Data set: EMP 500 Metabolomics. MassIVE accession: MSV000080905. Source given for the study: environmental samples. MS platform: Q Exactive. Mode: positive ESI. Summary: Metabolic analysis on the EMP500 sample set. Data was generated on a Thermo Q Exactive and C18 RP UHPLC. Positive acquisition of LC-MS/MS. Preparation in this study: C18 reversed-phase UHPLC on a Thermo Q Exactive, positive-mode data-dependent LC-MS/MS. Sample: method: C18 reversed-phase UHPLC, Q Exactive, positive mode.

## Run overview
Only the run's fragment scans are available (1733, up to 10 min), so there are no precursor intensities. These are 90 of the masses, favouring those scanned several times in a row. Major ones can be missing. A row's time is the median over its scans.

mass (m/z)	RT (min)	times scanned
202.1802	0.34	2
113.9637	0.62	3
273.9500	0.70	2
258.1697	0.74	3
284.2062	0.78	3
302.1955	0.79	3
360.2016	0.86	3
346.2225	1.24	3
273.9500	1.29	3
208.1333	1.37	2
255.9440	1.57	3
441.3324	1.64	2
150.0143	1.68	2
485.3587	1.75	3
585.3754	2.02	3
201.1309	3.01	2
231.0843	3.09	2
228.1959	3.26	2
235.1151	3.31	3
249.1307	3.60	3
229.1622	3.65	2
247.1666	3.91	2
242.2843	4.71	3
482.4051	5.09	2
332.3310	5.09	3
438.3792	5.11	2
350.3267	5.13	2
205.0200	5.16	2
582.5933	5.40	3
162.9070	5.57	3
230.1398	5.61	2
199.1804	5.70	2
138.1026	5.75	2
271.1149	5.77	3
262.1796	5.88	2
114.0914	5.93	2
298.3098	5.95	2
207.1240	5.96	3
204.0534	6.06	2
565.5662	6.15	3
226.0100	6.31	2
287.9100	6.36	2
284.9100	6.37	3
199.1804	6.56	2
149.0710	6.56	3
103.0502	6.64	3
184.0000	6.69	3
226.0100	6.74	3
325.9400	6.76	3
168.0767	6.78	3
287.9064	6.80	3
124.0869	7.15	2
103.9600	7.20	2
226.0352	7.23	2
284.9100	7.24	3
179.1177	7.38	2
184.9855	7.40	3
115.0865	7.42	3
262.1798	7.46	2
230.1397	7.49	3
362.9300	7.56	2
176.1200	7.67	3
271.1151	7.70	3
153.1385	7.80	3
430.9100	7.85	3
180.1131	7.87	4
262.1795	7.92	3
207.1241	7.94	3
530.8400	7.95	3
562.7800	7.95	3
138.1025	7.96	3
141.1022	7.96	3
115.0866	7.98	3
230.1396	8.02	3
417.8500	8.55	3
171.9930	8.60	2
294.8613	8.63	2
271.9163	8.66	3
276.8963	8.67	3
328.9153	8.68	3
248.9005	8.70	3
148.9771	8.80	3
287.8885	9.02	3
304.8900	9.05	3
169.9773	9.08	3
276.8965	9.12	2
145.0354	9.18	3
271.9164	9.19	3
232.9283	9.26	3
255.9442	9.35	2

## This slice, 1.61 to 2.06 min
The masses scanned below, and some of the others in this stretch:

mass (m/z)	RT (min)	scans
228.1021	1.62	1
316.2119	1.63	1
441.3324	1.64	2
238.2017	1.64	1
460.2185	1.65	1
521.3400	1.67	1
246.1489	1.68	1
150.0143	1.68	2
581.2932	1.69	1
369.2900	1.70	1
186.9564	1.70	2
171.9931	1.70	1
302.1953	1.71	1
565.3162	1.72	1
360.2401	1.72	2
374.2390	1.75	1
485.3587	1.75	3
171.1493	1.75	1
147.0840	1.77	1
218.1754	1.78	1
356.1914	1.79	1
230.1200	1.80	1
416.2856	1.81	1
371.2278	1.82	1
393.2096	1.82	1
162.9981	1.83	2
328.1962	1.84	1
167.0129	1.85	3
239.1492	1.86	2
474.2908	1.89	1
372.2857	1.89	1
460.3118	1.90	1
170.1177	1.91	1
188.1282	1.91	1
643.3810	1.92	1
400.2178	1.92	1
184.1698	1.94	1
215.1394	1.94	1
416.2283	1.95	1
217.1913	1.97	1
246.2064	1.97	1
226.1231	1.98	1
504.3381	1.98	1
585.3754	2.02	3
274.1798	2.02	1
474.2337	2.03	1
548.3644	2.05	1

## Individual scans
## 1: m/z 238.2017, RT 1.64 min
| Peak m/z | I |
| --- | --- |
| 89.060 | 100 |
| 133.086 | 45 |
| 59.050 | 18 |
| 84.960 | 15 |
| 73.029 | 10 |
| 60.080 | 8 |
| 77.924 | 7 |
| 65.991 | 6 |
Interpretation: Best ion formula, uncertain: C11H28NO4+. (p = 0.66). Class: Organooxygen compounds.
Possible structures for C11H24O4 [M+NH4]+ (probability): 2-[2-(2-pentoxyethoxy)ethoxy]ethanol, CCCCCOCCOCCOCCO 0.06 | 1-[2-[2-(2-methoxyethoxy)ethoxy]ethoxy]butane, CCCCOCCOCCOCCOC 0.04 | other 0.90
Peak assignments: 59.050 = C3H7O+ | 73.029 = C3H5O2+ | 89.060 = C4H9O2+

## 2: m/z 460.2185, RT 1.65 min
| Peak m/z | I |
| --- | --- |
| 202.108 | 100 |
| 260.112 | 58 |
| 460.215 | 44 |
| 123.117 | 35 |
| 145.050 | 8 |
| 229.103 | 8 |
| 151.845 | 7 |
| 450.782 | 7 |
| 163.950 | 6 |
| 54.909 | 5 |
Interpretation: Best ion formula, uncertain: C21H34NO10+. (p = 0.58).
Possible structures for C21H33NO10 [M+H]+ (probability): CC1(C)CC(OC(=O)CCC(=O)O)CC(C)(C)N1CCOC(=O)CCC(=O)OCC(=O)O (in silico) 0.11 | other 0.89
Peak assignments: 123.117 = C9H15+ | 145.050 = C6H9O4+ | 202.108 = C9H16NO4+ | 229.103 = C18H13+ | 260.112 = C11H18NO6+ | 460.215 = C21H34NO10+ (precursor)

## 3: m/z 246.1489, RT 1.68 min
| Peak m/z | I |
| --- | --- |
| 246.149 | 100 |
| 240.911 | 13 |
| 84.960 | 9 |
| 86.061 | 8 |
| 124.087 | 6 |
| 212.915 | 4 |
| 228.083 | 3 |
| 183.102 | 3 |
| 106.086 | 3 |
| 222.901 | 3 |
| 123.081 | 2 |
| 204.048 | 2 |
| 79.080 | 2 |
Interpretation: Best ion formula, uncertain: C15H20NO2+. This scan alone may not settle the call.

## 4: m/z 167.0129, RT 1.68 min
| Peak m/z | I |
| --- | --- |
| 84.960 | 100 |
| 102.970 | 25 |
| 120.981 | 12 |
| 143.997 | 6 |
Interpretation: Reads as inorganic or metal-containing ion. (p = 0.80)

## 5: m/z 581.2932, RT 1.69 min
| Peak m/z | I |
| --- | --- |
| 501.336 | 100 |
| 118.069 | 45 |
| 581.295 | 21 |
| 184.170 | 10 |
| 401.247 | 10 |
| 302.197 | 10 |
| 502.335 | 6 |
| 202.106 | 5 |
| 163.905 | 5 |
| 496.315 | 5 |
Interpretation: Best ion formula, uncertain: C24H42N6NaO9+. This ion alone may not settle the call. Some main peaks are unassigned, so the spectrum may be mixed.

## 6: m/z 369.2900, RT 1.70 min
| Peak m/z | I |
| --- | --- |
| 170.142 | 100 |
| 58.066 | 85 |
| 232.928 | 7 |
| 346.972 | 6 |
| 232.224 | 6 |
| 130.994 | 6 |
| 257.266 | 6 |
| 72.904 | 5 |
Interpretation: By mass alone: 58.066 C3H8N+. Formula candidates: C24H37N2O+ 0.33. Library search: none.

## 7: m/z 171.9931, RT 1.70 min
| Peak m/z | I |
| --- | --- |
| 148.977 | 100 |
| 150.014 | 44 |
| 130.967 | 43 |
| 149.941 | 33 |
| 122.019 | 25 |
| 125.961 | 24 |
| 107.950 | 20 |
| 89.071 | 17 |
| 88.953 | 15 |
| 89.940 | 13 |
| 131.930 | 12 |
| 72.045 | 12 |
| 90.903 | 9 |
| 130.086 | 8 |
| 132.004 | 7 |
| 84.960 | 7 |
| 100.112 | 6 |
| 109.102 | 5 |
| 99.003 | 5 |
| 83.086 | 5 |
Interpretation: Reads as inorganic or metal-containing ion. This scan alone may not settle the call. (p = 0.78)

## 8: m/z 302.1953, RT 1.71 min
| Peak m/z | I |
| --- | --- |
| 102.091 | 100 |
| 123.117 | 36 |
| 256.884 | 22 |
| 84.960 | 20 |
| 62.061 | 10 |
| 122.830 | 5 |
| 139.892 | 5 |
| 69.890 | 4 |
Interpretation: C15H28NO5+; most likely C15H27NO5 as [M+H]+. No structure assigned. This scan alone may not settle the call. (p = 0.80).
Possible structures for C15H27NO5 [M+H]+ (probability): CC1(C)CC(OC(=O)CCC(=O)O)CC(C)(C)N1CCO 0.51 | CC1(C)CC(O)CC(C)(C)N1CCOC(=O)CCC(=O)O 0.04 | CCON1C(C)(C)CC(OC(=O)CCC(=O)O)CC1(C)C 0.03 | CC(O)N1C(C)(C)CC(OC(=O)CCC(=O)O)CC1(C)C 0.03 | other 0.39
Peak assignments: 62.061 = C2H8NO+ | 102.091 = C5H12NO+ | 123.117 = C9H15+

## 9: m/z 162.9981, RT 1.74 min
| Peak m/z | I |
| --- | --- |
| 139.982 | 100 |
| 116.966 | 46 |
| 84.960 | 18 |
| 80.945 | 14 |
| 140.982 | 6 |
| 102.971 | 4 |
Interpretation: Reads as inorganic or metal-containing ion. (p = 0.80)

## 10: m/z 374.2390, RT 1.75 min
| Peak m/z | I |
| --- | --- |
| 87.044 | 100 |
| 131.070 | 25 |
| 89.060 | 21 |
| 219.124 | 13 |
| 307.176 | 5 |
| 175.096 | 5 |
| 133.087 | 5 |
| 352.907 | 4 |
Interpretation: Best ion formula, uncertain: C15H36NO9+. (p = 0.66).
Possible structures for C15H32O9 [M+NH4]+ (probability): COC(O)COCCOCCOCCOCCOCCOCCO 0.41 | other 0.59
Peak assignments: 87.044 = C4H7O2+ | 89.060 = C4H9O2+ | 131.070 = C6H11O3+ | 133.087 = C6H13O3+ | 175.096 = C8H15O4+ | 307.176 = C14H27O7+

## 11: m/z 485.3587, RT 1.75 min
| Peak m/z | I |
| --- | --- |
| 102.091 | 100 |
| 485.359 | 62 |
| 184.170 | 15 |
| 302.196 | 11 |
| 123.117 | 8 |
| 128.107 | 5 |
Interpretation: [M+H]+ of C26H48N2O6, probably CC1(C)CC(OC(=O)CCC(=O)OC2CC(C)(C)N(CCO)C(C)(C)C2)CC(C)(C)N1CCO. (p = 0.72). Class: Piperidines.
Possible structures for C26H48N2O6 [M+H]+ (probability): CC1(C)CC(OC(=O)CCC(=O)OC2CC(C)(C)N(CCO)C(C)(C)C2)CC(C)(C)N1CCO 0.72 | CCON1C(C)(C)CC(OC(=O)CCC(=O)OC2CC(C)(C)N(OCC)C(C)(C)C2)CC1(C)C 0.04 | other 0.24
Peak assignments: 102.091 = C5H12NO+ | 123.117 = C9H15+ | 128.107 = C7H14NO+ | 184.170 = C11H22NO+ (piece *C1CC(C)(C)N(CCO)C(C)(C)C1) | 302.196 = C15H28NO5+ (piece *OC(=O)CCC(=O)OC1CC(C)(C)N(CCO)C(C)(C)C1) | 485.359 = C26H49N2O6+ (precursor)

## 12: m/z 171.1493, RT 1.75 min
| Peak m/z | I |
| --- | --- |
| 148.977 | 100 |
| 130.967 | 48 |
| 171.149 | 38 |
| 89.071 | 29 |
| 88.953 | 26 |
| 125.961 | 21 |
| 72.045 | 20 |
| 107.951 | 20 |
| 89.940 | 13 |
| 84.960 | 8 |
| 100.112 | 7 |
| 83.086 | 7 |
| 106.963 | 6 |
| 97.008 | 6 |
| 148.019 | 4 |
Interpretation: Best ion formula, uncertain: C9H19N2O+. Some main peaks are unassigned, so the spectrum may be mixed.

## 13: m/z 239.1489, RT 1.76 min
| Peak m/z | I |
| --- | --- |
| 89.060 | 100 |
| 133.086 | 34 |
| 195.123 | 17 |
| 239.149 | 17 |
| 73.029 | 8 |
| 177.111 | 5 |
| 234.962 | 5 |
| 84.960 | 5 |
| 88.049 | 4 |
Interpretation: [M+H]+ of C10H22O6, probably pentaethylene glycol, OCCOCCOCCOCCOCCO. (p = 0.85). Class: Organooxygen compounds.
Possible structures for C10H22O6 [M+H]+ (probability): pentaethylene glycol, OCCOCCOCCOCCOCCO 0.85 | other 0.15
Peak assignments: 73.029 = C3H5O2+ | 89.060 = C4H9O2+ (piece *CCOCCO) | 133.086 = C6H13O3+ (piece *CCOCCOCCO) | 195.123 = C8H19O5+ loss of C2H4O | 239.149 = C10H23O6+ (precursor)

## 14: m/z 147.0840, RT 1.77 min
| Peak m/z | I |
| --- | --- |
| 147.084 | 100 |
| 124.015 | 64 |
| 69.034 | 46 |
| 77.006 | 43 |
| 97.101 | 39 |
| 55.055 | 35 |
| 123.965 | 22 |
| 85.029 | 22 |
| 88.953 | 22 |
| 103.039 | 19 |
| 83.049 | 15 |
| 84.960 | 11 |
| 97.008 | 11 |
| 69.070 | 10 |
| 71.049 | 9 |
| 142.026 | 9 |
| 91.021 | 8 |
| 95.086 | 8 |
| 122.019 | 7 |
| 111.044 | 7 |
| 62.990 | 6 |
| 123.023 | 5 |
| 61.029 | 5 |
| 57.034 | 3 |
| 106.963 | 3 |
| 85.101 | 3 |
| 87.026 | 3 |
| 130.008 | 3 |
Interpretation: C7H15OS+; most likely C7H14OS as [M+H]+. No structure assigned. (p = 0.81).
Peak assignments: 55.055 = C4H7+ loss of C3H8OS | 57.034 = C3H5O+ loss of C4H10S | 62.990 = CH3OS+ loss of C6H12 | 69.034 = C4H5O+ | 69.070 = C5H9+ loss of C2H6OS | 71.049 = C4H7O+ loss of C3H8S | 77.006 = C2H5OS+ loss of C5H10 | 83.049 = C5H7O+ | 85.101 = C6H13+ loss of CH2OS | 87.026 = C4H7S+ loss of C3H8O | 91.021 = C3H7OS+ loss of C4H8 | 95.086 = C7H11+ | 97.101 = C7H13+ loss of H2OS | 147.084 = C7H15OS+ (precursor)

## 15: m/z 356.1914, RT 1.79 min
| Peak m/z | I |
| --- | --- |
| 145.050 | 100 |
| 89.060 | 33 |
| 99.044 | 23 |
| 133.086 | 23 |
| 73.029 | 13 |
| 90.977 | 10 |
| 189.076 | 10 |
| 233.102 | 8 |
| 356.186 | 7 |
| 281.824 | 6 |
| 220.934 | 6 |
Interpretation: By mass alone: 89.060 C4H9O2+, 73.029 C3H5O2+. Formula: undetermined. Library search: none.

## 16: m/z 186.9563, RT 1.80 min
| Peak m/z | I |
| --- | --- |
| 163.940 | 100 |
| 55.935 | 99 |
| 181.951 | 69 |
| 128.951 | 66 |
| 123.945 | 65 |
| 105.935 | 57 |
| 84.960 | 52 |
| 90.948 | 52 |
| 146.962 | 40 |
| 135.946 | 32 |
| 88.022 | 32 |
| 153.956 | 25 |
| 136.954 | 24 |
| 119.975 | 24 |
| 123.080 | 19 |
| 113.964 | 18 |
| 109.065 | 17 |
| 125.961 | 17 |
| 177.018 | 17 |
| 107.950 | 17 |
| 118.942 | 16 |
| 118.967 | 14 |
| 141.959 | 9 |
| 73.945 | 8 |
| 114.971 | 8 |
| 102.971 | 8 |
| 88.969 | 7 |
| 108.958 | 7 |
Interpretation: Reads as inorganic or metal-containing ion. (p = 0.80)

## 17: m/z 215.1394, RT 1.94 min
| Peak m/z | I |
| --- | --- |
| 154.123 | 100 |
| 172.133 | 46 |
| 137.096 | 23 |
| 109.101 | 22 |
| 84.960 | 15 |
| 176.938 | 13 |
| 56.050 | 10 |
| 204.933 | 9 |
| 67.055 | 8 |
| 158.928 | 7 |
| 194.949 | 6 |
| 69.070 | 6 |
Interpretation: [M+H]+ of C10H18N2O3, probably Dethiobiotin, CC1NC(=O)NC1CCCCCC(=O)O. (p = 0.76).
Possible structures for C10H18N2O3 [M+H]+ (probability): Dethiobiotin, CC1NC(=O)NC1CCCCCC(=O)O 0.76 | other 0.24
Peak assignments: 56.050 = C3H6N+ | 67.055 = C5H7+ | 69.070 = C5H9+ | 109.101 = C8H13+ | 137.096 = C9H13O+ loss of CH6N2O2 | 154.123 = C9H16NO+ loss of CH3NO2 | 172.133 = C9H18NO2+ loss of HNCO

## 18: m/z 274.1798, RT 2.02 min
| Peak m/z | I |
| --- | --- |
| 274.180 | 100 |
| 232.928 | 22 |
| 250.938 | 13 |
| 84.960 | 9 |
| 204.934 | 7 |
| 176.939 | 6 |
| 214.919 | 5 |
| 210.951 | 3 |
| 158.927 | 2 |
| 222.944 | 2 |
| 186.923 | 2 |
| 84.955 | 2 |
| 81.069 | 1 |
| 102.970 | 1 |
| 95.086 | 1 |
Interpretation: Best ion formula, uncertain: C17H24NO2+. This ion alone may not settle the call.

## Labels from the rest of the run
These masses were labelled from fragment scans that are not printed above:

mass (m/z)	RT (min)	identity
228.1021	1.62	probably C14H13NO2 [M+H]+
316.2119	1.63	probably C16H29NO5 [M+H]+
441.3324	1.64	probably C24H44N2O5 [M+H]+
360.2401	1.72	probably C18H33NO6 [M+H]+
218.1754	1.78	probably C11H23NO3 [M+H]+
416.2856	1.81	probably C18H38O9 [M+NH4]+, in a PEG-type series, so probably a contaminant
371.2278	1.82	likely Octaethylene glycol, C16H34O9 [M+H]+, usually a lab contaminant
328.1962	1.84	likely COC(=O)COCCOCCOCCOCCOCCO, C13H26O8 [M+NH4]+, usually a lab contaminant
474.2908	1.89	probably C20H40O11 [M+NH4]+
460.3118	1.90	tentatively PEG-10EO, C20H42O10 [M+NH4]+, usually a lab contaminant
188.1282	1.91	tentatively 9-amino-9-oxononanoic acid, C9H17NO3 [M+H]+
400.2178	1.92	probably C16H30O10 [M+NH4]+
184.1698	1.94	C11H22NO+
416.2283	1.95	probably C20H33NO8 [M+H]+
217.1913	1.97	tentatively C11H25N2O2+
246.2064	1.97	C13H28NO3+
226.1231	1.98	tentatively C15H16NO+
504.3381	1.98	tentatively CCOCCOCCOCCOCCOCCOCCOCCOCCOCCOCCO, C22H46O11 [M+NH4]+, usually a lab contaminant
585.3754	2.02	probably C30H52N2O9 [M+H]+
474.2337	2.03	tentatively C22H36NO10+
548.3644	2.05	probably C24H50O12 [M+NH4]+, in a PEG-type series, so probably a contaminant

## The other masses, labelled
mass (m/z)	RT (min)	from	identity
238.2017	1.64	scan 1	tentatively C11H28NO4+
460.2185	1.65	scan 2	tentatively C21H34NO10+
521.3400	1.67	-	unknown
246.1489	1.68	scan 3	tentatively C15H20NO2+
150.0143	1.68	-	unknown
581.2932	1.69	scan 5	tentatively C24H42N6NaO9+ (the spectrum may be mixed)
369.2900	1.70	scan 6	unknown
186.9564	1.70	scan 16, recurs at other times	probably an inorganic or metal-containing ion (perhaps background, or a peak's tail)
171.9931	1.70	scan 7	probably an inorganic or metal-containing ion
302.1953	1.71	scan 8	probably C15H27NO5 [M+H]+
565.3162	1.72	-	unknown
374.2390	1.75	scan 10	tentatively C15H36NO9+
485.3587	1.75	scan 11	likely CC1(C)CC(OC(=O)CCC(=O)OC2CC(C)(C)N(CCO)C(C)(C)C2)CC(C)(C)N1CCO, C26H48N2O6 [M+H]+, usually a lab contaminant
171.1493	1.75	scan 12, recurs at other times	tentatively C9H19N2O+ (the spectrum may be mixed) (perhaps background, or a peak's tail)
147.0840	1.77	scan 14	probably C7H14OS [M+H]+
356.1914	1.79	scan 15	unknown
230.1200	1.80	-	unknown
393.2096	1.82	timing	probably [M+Na]+ of the molecule that gives 371.2278 (likely Octaethylene glycol), usually a lab contaminant
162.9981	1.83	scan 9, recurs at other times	probably an inorganic or metal-containing ion (perhaps background, or a peak's tail)
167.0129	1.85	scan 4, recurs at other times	probably an inorganic or metal-containing ion (perhaps background, or a peak's tail)
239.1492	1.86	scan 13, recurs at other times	likely pentaethylene glycol, C10H22O6 [M+H]+, usually a lab contaminant (perhaps background, or a peak's tail)
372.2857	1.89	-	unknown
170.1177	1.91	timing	probably [M+H-H2O]+ of the molecule that gives 188.1282 (tentatively 9-amino-9-oxononanoic acid)
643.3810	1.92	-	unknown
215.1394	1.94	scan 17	likely Dethiobiotin, C10H18N2O3 [M+H]+
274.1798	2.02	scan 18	tentatively C17H24NO2+

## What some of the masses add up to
- At 1.82 min, 2 masses probably come from one molecule, likely Octaethylene glycol (C16H34O9), usually a lab contaminant: 371.2278 [M+H]+ and 393.2096 [M+Na]+.
- At 1.91 min, 2 masses probably come from one molecule, tentatively 9-amino-9-oxononanoic acid (C9H17NO3): 188.1282 [M+H]+ and 170.1177 [M+H-H2O]+.